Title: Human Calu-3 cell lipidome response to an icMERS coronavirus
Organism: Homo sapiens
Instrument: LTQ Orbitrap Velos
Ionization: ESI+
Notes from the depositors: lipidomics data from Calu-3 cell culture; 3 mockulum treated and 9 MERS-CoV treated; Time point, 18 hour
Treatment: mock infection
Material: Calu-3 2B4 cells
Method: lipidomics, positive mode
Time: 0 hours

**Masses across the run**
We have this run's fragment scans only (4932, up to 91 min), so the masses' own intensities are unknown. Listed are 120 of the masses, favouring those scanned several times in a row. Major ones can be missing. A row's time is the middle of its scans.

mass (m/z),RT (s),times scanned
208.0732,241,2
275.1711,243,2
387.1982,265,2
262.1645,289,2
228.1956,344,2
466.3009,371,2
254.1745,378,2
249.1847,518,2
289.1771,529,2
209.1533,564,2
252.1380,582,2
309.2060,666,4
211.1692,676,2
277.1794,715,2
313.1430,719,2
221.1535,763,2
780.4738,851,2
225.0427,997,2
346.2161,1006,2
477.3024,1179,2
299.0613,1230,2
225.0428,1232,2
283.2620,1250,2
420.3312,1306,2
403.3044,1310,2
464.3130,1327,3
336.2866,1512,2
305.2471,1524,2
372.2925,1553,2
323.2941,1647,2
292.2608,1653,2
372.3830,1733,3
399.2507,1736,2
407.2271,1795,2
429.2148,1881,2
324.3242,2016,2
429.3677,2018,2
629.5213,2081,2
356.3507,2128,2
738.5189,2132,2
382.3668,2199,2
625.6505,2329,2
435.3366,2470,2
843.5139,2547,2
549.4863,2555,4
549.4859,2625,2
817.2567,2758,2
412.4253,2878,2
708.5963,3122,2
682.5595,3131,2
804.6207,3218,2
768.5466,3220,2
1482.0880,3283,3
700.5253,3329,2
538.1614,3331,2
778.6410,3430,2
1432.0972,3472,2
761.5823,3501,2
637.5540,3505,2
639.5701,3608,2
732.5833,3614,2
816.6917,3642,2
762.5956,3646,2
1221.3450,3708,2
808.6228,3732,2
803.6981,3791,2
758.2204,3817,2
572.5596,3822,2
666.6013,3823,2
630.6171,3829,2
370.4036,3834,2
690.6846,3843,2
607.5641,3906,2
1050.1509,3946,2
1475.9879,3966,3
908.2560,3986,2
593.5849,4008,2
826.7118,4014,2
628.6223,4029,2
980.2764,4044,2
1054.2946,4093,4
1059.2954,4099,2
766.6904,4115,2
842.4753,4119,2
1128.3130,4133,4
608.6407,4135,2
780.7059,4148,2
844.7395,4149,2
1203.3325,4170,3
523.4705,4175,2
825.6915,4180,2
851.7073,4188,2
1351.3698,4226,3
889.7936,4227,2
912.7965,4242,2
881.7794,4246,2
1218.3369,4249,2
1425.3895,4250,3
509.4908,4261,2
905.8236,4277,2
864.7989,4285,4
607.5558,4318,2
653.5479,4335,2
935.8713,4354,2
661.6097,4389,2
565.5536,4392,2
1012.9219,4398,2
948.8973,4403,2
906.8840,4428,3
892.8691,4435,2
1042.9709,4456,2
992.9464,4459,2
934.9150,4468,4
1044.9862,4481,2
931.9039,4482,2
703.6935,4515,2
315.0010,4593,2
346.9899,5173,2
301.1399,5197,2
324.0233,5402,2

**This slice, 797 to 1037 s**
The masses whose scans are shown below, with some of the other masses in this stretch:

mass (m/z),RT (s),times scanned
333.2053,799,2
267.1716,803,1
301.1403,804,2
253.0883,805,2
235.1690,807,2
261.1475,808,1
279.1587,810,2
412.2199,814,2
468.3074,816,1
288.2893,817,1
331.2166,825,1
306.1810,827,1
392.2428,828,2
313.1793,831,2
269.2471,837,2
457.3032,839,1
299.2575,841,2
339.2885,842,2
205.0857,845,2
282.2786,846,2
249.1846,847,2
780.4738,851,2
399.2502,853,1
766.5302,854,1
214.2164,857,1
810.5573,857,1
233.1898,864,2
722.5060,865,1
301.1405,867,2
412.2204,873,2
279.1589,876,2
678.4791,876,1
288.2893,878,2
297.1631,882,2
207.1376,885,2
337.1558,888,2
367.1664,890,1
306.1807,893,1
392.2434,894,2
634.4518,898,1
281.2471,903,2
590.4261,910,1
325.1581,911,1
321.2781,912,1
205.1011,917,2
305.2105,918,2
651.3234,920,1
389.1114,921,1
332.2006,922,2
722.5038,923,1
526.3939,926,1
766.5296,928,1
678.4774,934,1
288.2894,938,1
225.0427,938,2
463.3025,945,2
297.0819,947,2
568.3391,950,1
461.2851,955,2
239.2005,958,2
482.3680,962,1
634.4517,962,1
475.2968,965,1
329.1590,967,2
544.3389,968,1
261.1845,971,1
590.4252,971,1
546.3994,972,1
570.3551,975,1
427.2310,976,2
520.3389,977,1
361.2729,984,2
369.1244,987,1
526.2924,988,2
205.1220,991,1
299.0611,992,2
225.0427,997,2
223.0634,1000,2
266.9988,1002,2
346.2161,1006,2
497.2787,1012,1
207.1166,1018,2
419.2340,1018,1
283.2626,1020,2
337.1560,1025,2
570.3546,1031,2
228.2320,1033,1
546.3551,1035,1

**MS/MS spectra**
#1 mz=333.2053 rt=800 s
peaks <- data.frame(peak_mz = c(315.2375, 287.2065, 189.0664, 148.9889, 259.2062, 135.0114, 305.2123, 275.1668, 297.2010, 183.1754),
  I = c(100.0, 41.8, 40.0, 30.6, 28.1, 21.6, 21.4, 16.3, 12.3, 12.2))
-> Ion formula probably C20H29O4+. Much of the strong signal is not assigned to this ion.

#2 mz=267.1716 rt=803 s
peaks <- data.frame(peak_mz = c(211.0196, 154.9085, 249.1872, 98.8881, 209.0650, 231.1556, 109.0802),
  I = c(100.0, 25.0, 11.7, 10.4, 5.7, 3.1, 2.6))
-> Ion formula probably C12H28O4P+. This scan alone may not settle the call. Much of the strong signal is not assigned to this ion.

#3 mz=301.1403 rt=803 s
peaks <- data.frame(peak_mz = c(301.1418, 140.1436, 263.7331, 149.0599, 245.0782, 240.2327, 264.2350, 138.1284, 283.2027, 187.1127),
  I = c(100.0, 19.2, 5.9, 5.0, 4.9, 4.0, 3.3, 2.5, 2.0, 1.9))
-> Ion formula probably C16H22NaO4+.

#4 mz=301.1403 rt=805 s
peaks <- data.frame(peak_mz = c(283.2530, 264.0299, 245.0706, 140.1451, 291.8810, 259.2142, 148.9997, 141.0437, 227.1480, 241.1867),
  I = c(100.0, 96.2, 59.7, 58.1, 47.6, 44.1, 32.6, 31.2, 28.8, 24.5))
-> Composition C16H22NaO4+; not identified further. This scan alone may not settle the call. Much of the strong signal is not assigned to this ion.

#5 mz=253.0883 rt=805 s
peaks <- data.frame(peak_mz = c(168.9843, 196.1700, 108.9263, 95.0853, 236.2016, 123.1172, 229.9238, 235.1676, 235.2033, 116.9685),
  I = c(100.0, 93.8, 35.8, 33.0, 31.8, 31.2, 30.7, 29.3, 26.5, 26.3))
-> Low-mass fragments fit 123.1172 C9H15+, 95.0853 C7H11+. Formula: undetermined. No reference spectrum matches.

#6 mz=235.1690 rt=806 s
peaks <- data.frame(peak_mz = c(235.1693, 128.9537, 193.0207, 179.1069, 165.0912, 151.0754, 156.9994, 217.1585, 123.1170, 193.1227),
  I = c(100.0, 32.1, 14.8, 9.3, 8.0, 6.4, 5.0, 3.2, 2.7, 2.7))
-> Ion C15H23O2+, likely [M+H]+ of C15H22O2; structure open.

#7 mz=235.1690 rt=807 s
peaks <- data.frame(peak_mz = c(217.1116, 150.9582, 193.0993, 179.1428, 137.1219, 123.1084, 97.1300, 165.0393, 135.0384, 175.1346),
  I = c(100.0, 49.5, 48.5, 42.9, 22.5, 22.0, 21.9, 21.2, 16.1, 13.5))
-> Composition C15H23O2+; not identified further. This scan alone may not settle the call. Much of the strong signal is not assigned to this ion.

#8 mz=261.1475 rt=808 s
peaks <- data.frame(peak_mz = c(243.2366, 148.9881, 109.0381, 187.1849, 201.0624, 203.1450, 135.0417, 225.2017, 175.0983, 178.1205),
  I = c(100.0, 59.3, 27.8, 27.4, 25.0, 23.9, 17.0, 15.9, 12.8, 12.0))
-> Ion formula probably C16H21O3+. This scan alone may not settle the call. Much of the strong signal is not assigned to this ion.

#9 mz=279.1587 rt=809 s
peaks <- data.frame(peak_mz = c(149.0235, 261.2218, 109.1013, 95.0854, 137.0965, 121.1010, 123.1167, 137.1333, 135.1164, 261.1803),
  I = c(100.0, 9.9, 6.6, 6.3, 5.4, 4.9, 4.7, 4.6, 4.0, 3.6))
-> Ion C16H23O4+, likely [M+H]+ of C16H22O4; structure open. Class: Benzene and substituted derivatives.
Assigned peaks:
  149.0235 C8H5O3+
  137.1333 C10H17+
  137.0965 C9H13O+
  123.1167 C9H15+
  121.1010 C9H13+
  109.1013 C8H13+
  95.0854 C7H11+

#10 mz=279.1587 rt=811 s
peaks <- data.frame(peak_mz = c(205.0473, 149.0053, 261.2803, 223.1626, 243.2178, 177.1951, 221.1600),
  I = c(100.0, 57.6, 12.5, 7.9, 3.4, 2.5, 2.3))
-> Composition C16H23O4+; not identified further. This scan alone may not settle the call. Much of the strong signal is not assigned to this ion.

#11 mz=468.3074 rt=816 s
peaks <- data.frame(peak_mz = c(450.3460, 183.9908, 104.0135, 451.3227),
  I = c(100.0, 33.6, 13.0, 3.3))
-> Composition C22H47NO7P+; not identified further. This scan alone may not settle the call. Much of the strong signal is not assigned to this ion.

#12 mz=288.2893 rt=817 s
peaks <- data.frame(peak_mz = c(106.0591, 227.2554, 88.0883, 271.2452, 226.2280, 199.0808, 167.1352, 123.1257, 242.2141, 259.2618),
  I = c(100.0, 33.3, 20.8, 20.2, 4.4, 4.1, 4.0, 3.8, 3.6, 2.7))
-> Ion formula probably C17H38NO2+. Much of the strong signal is not assigned to this ion.

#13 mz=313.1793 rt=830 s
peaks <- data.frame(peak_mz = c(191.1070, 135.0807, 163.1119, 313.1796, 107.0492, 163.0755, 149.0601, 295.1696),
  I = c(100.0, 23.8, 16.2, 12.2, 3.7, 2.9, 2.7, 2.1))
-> Composition C20H25O3+; not identified further.
Assigned peaks:
  313.1796 precursor
  191.1070 C12H15O2+
  163.1119 C11H15O+
  135.0807 C9H11O+

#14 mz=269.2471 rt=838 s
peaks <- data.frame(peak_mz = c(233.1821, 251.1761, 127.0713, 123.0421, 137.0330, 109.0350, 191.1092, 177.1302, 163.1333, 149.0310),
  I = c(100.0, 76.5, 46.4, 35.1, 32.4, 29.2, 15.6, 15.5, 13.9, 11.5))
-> Composition C17H33O2+; not identified further. This scan alone may not settle the call. Much of the strong signal is not assigned to this ion.

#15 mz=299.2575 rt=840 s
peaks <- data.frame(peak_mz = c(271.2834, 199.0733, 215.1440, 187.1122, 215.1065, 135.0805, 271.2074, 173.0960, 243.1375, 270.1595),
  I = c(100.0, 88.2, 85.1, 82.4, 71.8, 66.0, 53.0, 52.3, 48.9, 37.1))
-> Formula: undetermined. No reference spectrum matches.

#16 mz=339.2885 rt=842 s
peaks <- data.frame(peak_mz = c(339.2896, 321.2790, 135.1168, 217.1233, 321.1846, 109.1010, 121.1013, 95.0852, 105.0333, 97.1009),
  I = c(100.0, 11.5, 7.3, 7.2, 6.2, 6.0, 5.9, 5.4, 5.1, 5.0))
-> Composition C21H39O3+; not identified further.
Assigned peaks:
  339.2896 precursor
  321.2790 C21H37O2+
  135.1168 C10H15+
  121.1013 C9H13+
  109.1010 C8H13+
  105.0333 C7H5O+
  97.1009 C7H13+
  95.0852 C7H11+

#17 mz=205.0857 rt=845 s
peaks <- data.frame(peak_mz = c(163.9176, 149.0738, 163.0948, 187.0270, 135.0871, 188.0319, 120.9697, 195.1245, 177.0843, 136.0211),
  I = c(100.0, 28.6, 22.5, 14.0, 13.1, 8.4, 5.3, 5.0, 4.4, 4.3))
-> Ion formula probably C12H13O3+. This scan alone may not settle the call. Much of the strong signal is not assigned to this ion.

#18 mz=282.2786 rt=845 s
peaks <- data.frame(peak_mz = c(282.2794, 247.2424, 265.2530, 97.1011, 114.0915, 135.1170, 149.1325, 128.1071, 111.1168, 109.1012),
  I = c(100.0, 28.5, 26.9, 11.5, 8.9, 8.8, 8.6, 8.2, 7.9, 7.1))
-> [M+H]+ of FA 18:1 amide, C18H35NO; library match, given at the level the spectrum supports. Belongs to fatty acid amide.
Assigned peaks:
  282.2794 precursor
  265.2530 C18H33O+
  247.2424 C18H31+
  149.1325 C11H17+
  135.1170 C10H15+
  128.1071 C7H14NO+
  114.0915 C6H12NO+
  111.1168 C8H15+
  109.1012 C8H13+
  97.1011 C7H13+

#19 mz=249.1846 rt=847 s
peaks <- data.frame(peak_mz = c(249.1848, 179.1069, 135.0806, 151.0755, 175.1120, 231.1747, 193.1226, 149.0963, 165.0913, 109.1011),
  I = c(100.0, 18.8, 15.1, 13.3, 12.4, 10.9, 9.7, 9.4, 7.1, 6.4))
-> Ion C16H25O2+, likely [M+H]+ of C16H24O2; structure open.
Assigned peaks:
  249.1848 precursor
  231.1747 C16H23O+
  193.1226 C12H17O2+
  179.1069 C11H15O2+
  175.1120 C12H15O+
  165.0913 C10H13O2+
  151.0755 C9H11O2+
  149.0963 C10H13O+
  135.0806 C9H11O+
  109.1011 C8H13+

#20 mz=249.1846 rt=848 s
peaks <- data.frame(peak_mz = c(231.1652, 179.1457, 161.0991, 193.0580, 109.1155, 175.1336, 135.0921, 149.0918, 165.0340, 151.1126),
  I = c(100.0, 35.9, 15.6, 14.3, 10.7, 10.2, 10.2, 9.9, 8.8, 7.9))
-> Composition C16H25O2+; not identified further. This scan alone may not settle the call. Much of the strong signal is not assigned to this ion.

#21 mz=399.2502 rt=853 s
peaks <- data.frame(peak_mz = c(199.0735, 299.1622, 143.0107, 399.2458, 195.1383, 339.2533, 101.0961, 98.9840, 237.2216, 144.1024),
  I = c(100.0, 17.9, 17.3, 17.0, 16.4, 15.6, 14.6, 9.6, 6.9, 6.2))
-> Likely Tri(butoxyethyl)phosphate, CCCCOCCOP(=O)(OCCOCCCC)OCCOCCCC (C18H39O7P, [M+H]+). Class: Organic phosphoric acids and derivatives.
Ranked candidates for C18H39O7P [M+H]+:
  Tri(butoxyethyl)phosphate, CCCCOCCOP(=O)(OCCOCCCC)OCCOCCCC (86%)
  other (14%)
Assigned peaks:
  299.1622 C12H28O6P+ from *OP(=O)(OCCOCCCC)OCCOCCCC
  237.2216 C16H29O+
  199.0735 C6H16O5P+
  195.1383 C12H19O2+
  143.0107 C2H8O5P+
  101.0961 C6H13O+ from *CCOCCCC
  98.9840 H4O4P+

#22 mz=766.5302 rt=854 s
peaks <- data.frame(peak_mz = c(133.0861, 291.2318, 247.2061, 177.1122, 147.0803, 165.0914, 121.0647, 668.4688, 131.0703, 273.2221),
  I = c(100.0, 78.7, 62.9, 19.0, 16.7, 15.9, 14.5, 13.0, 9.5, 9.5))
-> [M+NH4]+ of C39H72O13; a weak lead is CCCCCCCCCc1ccc(OCCOCCOCCOCCOCCOCCOCCOCCOCCOCCOCCOCCO)cc1 or something close to it. Class: Phenol ethers.
Ranked candidates for C39H72O13 [M+NH4]+:
  CCCCCCCCCc1ccc(OCCOCCOCCOCCOCCOCCOCCOCCOCCOCCOCCOCCO)cc1 (36%)
  CCC(C)CCC(CC)c1ccc(OCCOCCOCCOCCOCCOCCOCCOCCOCCOCCOCCOCCO)cc1 (4%)
  CCCCCCC(C)(C)c1ccc(OCCOCCOCCOCCOCCOCCOCCOCCOCCOCCOCCOCCO)cc1 (3%)
  other (57%)
Assigned peaks:
  291.2318 C19H31O2+
  273.2221 C19H29O+
  247.2061 C17H27O+
  177.1122 C8H17O4+
  165.0914 C10H13O2+
  147.0803 C10H11O+
  133.0861 C6H13O3+
  131.0703 C6H11O3+
  121.0647 C8H9O+

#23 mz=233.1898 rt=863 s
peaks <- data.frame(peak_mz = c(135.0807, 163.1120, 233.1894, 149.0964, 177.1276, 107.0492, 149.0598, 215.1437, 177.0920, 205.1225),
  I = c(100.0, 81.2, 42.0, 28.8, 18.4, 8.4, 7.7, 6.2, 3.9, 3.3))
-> Composition C16H25O+; not identified further.
Ranked candidates for C16H24O [M+H]+:
  6-ethoxy-1,1,4,4-tetramethyl-2,3-dihydronaphthalene, CCOc1ccc2c(c1)C(C)(C)CCC2(C)C (6%)
  3-ethyl-5,5,8,8-tetramethyl-6,7-dihydronaphthalen-2-ol, CCc1cc2c(cc1O)C(C)(C)CCC2(C)C (5%)
  other (89%)
Assigned peaks:
  233.1894 precursor
  177.1276 C12H17O+
  163.1120 C11H15O+
  149.0964 C10H13O+
  135.0807 C9H11O+
  107.0492 C7H7O+

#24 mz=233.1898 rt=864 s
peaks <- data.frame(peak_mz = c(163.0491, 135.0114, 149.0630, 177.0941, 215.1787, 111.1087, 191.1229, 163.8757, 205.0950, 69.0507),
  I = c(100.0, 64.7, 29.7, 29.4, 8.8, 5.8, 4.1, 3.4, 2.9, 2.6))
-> Composition C16H25O+; not identified further. This scan alone may not settle the call. Much of the strong signal is not assigned to this ion.

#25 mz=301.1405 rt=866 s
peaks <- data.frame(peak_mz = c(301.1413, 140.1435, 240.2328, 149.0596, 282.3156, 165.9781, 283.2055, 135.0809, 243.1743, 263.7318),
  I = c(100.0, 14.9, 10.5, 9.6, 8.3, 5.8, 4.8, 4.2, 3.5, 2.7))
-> Ion formula probably C16H22NaO4+. This scan alone may not settle the call.

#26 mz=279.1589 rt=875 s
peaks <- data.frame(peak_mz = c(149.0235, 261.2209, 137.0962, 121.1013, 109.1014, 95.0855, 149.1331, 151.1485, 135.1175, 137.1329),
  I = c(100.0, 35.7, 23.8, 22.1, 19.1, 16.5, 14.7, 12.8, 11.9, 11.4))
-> Ion C16H23O4+, likely [M+H]+ of C16H22O4; structure open. Class: Benzene and substituted derivatives.
Ranked candidates for C16H22O4 [M+H]+:
  Dibutyl phthalate, CCCCOC(=O)c1ccccc1C(=O)OCCCC (15%)
  Diisobutyl phthalate, CC(C)COC(=O)c1ccccc1C(=O)OCC(C)C (4%)
  other (81%)
Assigned peaks:
  151.1485 C11H19+
  149.1331 C11H17+
  149.0235 C8H5O3+
  137.1329 C10H17+
  137.0962 C9H13O+
  135.1175 C10H15+
  121.1013 C9H13+
  109.1014 C8H13+
  95.0855 C7H11+

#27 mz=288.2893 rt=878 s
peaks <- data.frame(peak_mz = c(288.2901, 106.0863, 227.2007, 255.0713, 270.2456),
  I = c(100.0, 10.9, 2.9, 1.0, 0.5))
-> Composition C17H38NO2+; not identified further.
Assigned peaks:
  288.2901 precursor
  106.0863 C4H12NO2+

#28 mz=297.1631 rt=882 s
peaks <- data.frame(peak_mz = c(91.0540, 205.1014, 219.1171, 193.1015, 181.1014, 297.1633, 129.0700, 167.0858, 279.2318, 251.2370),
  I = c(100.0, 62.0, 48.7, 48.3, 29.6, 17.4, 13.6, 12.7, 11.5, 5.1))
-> Composition C23H21+; not identified further.
Assigned peaks:
  297.1633 precursor
  219.1171 C17H15+
  205.1014 C16H13+
  193.1015 C15H13+
  181.1014 C14H13+
  167.0858 C13H11+
  129.0700 C10H9+
  91.0540 C7H7+

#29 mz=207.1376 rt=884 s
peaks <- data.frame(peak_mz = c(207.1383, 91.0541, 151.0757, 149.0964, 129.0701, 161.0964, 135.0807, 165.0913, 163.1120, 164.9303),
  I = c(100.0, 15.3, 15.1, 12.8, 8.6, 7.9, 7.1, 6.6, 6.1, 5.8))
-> Ion C13H19O2+, likely [M+H]+ of C13H18O2; structure open.
Assigned peaks:
  207.1383 precursor
  165.0913 C10H13O2+
  163.1120 C11H15O+
  161.0964 C11H13O+
  151.0757 C9H11O2+
  149.0964 C10H13O+
  135.0807 C9H11O+
  129.0701 C10H9+
  91.0541 C7H7+

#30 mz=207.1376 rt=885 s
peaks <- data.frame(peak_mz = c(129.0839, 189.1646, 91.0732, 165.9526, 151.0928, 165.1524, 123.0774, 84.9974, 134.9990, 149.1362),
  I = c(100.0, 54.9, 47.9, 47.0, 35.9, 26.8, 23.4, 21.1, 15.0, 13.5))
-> Composition C13H19O2+; not identified further. This scan alone may not settle the call. Much of the strong signal is not assigned to this ion.

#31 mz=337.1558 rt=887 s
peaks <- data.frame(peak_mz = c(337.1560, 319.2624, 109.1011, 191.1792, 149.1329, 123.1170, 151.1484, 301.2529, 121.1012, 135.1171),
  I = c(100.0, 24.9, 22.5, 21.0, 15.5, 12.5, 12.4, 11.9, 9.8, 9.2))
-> Low-mass fragments fit 151.1484 C11H19+, 149.1329 C11H17+, 135.1171 C10H15+, 123.1170 C9H15+, 121.1012 C9H13+, 109.1011 C8H13+. Formula: undetermined. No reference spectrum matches.

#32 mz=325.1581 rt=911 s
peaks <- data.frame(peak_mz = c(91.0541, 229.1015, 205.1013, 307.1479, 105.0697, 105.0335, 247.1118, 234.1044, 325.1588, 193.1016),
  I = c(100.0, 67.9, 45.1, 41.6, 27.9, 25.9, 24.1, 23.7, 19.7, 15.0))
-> Ion formula probably C24H21O+.
Assigned peaks:
  325.1588 precursor
  307.1479 C24H19+
  247.1118 C18H15O+
  234.1044 C17H14O+•
  229.1015 C18H13+
  205.1013 C16H13+
  193.1016 C15H13+
  105.0697 C8H9+
  105.0335 C7H5O+
  91.0541 C7H7+

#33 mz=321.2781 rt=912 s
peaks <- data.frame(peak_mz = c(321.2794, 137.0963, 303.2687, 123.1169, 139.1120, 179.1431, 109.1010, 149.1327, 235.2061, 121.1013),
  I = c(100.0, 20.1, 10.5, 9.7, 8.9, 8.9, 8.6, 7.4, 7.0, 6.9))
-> Ion C21H37O2+, likely [M+H]+ of C21H36O2; structure open.
Assigned peaks:
  321.2794 precursor
  303.2687 C21H35O+
  235.2061 C16H27O+
  179.1431 C12H19O+
  149.1327 C11H17+
  139.1120 C9H15O+
  137.0963 C9H13O+
  123.1169 C9H15+
  121.1013 C9H13+
  109.1010 C8H13+

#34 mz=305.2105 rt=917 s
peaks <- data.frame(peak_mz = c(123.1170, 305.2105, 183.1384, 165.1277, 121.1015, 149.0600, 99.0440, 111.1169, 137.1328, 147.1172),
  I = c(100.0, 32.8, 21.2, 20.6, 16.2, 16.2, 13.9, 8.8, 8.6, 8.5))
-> Composition C19H29O3+; not identified further.
Assigned peaks:
  305.2105 precursor
  183.1384 C11H19O2+
  165.1277 C11H17O+
  149.0600 C9H9O2+
  147.1172 C11H15+
  137.1328 C10H17+
  123.1170 C9H15+
  121.1015 C9H13+
  111.1169 C8H15+
  99.0440 C5H7O2+

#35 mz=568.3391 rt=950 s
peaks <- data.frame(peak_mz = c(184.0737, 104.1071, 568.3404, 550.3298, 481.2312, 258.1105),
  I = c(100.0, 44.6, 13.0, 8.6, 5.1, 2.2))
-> Lipid: LPC 22:6 (C30H50NO7P, [M+H]+).
Assigned peaks:
  568.3404 precursor
  550.3298 C30H49NO6P+
  184.0737 C5H15NO4P+
  104.1071 C5H14NO+

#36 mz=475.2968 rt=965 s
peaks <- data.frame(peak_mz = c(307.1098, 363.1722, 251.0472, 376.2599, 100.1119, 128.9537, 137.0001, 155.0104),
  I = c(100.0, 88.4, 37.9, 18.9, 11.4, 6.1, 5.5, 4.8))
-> Ion C28H44O4P+, likely [M+H]+ of C28H43O4P; structure open. Class: Organic phosphoric acids and derivatives.
Ranked candidates for C28H43O4P [M+H]+:
  bis(2,4-ditert-butylphenyl) hydrogen phosphate, CC(C)(C)c1ccc(OP(=O)(O)Oc2ccc(C(C)(C)C)cc2C(C)(C)C)c(C(C)(C)C)c1 (34%)
  other (66%)
Assigned peaks:
  363.1722 C20H28O4P+
  307.1098 C16H20O4P+
  251.0472 C12H12O4P+
  137.0001 C3H6O4P+

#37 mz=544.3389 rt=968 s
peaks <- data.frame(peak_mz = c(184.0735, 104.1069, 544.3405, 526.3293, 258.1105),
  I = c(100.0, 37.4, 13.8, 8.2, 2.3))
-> Level 3: LPC 20:4 | C28H50NO7P | [M+H]+.
Assigned peaks:
  544.3405 precursor
  526.3293 C28H49NO6P+
  184.0735 C5H15NO4P+
  104.1069 C5H14NO+

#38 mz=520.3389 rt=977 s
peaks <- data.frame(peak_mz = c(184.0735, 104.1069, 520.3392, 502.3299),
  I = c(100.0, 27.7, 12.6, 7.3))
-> Lipid: LPC 18:2 (C26H50NO7P, [M+H]+).
Assigned peaks:
  520.3392 precursor
  502.3299 C26H49NO6P+
  184.0735 C5H15NO4P+
  104.1069 C5H14NO+

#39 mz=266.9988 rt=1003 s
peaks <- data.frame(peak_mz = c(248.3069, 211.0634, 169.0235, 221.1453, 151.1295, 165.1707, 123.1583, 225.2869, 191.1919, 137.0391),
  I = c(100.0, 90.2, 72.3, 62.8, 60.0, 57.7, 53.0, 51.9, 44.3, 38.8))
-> Losses from the precursor: H3PO4 to 169.0235. Formula: undetermined. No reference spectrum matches.

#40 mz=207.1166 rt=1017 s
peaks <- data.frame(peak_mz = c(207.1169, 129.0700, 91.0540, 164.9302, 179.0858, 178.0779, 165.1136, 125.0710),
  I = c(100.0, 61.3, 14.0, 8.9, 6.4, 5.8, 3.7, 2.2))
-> Composition C16H15+; not identified further.
Assigned peaks:
  207.1169 precursor
  179.0858 C14H11+
  129.0700 C10H9+
  91.0540 C7H7+

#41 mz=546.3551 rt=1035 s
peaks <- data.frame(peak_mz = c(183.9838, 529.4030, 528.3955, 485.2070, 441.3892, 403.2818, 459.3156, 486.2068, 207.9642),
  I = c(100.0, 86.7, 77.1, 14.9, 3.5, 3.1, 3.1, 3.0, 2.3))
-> Ion formula probably C28H53NO7P+. This scan alone may not settle the call. Much of the strong signal is not assigned to this ion.

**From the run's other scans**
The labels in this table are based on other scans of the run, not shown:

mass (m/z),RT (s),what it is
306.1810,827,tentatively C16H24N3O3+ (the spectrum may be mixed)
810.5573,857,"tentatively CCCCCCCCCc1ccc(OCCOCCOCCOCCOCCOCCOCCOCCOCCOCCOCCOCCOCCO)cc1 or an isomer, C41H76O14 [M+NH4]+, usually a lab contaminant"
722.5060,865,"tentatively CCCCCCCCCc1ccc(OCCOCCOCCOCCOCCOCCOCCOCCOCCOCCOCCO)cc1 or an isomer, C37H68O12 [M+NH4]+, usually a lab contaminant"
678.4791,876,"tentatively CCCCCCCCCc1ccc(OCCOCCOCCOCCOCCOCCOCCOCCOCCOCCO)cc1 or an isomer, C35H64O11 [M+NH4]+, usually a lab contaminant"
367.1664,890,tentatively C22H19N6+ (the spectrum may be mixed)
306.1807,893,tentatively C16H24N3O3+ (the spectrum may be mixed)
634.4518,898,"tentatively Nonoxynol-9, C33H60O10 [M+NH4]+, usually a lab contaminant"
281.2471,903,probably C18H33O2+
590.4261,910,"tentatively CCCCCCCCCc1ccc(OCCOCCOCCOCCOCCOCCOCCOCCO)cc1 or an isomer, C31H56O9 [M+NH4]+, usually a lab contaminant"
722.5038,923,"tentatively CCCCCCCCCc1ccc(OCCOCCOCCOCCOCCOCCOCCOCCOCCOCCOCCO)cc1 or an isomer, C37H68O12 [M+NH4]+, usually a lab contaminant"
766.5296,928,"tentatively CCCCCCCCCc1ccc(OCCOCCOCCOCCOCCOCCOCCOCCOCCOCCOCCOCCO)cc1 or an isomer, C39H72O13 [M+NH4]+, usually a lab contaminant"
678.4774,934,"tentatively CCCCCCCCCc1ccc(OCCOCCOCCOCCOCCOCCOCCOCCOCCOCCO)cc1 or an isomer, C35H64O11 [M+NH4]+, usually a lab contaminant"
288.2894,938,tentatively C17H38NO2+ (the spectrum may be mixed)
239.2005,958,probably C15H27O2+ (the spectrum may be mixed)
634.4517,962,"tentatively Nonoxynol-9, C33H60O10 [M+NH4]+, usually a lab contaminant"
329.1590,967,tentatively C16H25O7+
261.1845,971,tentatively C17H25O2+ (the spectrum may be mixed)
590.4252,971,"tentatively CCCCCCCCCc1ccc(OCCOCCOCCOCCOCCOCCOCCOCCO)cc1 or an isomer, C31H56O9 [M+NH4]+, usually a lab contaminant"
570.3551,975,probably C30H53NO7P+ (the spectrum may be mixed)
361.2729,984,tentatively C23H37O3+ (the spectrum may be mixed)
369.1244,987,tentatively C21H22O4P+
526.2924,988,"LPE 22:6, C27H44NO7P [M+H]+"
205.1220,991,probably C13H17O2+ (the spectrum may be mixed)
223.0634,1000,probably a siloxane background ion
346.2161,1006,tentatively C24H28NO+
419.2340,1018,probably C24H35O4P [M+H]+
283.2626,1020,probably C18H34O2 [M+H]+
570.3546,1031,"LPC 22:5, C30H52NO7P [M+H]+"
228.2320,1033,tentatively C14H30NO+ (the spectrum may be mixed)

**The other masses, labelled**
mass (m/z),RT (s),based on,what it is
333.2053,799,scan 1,tentatively C20H29O4+ (the spectrum may be mixed)
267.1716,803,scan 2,tentatively C12H28O4P+ (the spectrum may be mixed)
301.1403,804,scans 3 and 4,tentatively C16H22NaO4+
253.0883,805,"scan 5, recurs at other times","unknown (perhaps background, or a peak's tail)"
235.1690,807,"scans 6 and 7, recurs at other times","probably C15H22O2 [M+H]+ (perhaps background, or a peak's tail)"
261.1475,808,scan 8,tentatively C16H21O3+ (the spectrum may be mixed)
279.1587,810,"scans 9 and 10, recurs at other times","probably C16H22O4 [M+H]+ (perhaps background, or a peak's tail)"
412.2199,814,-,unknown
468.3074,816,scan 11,probably C22H47NO7P+ (the spectrum may be mixed)
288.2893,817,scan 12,tentatively C17H38NO2+ (the spectrum may be mixed)
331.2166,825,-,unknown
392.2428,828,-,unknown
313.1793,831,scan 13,C20H25O3+
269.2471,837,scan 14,probably C17H33O2+ (the spectrum may be mixed)
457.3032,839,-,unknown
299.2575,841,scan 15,unknown
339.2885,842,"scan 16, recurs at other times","C21H39O3+ (perhaps background, or a peak's tail)"
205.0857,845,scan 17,tentatively C12H13O3+ (the spectrum may be mixed)
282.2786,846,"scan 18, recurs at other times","putatively FA 18:1 amide, C18H35NO [M+H]+, usually a lab contaminant (perhaps background, or a peak's tail)"
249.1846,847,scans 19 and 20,probably C16H24O2 [M+H]+
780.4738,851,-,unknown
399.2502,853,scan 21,"likely Tri(butoxyethyl)phosphate, C18H39O7P [M+H]+, usually a lab contaminant"
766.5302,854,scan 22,"tentatively CCCCCCCCCc1ccc(OCCOCCOCCOCCOCCOCCOCCOCCOCCOCCOCCOCCO)cc1 or an isomer, C39H72O13 [M+NH4]+, usually a lab contaminant"
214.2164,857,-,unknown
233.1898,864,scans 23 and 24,C16H25O+
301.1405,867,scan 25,tentatively C16H22NaO4+
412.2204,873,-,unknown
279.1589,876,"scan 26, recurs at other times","probably C16H22O4 [M+H]+ (perhaps background, or a peak's tail)"
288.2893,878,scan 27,C17H38NO2+
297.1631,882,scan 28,C23H21+
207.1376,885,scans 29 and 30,probably C13H18O2 [M+H]+
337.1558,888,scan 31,unknown
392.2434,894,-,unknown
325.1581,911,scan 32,tentatively C24H21O+
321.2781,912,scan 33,probably C21H36O2 [M+H]+
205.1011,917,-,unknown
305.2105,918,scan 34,C19H29O3+
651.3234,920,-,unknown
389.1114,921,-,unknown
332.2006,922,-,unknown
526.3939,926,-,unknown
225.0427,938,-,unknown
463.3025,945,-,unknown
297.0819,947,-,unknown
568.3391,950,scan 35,"LPC 22:6, C30H50NO7P [M+H]+"
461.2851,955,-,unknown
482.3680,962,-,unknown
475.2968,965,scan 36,probably C28H43O4P [M+H]+
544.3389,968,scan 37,"LPC 20:4, C28H50NO7P [M+H]+"
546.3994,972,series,"probably a PEG-type polymer or detergent, in a series 44.026 Da apart in neutral mass"
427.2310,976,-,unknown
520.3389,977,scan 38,"LPC 18:2, C26H50NO7P [M+H]+"
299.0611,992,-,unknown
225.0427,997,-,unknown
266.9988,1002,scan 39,unknown
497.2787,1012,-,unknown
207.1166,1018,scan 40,C16H15+
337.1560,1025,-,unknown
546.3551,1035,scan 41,tentatively C28H53NO7P+ (the spectrum may be mixed)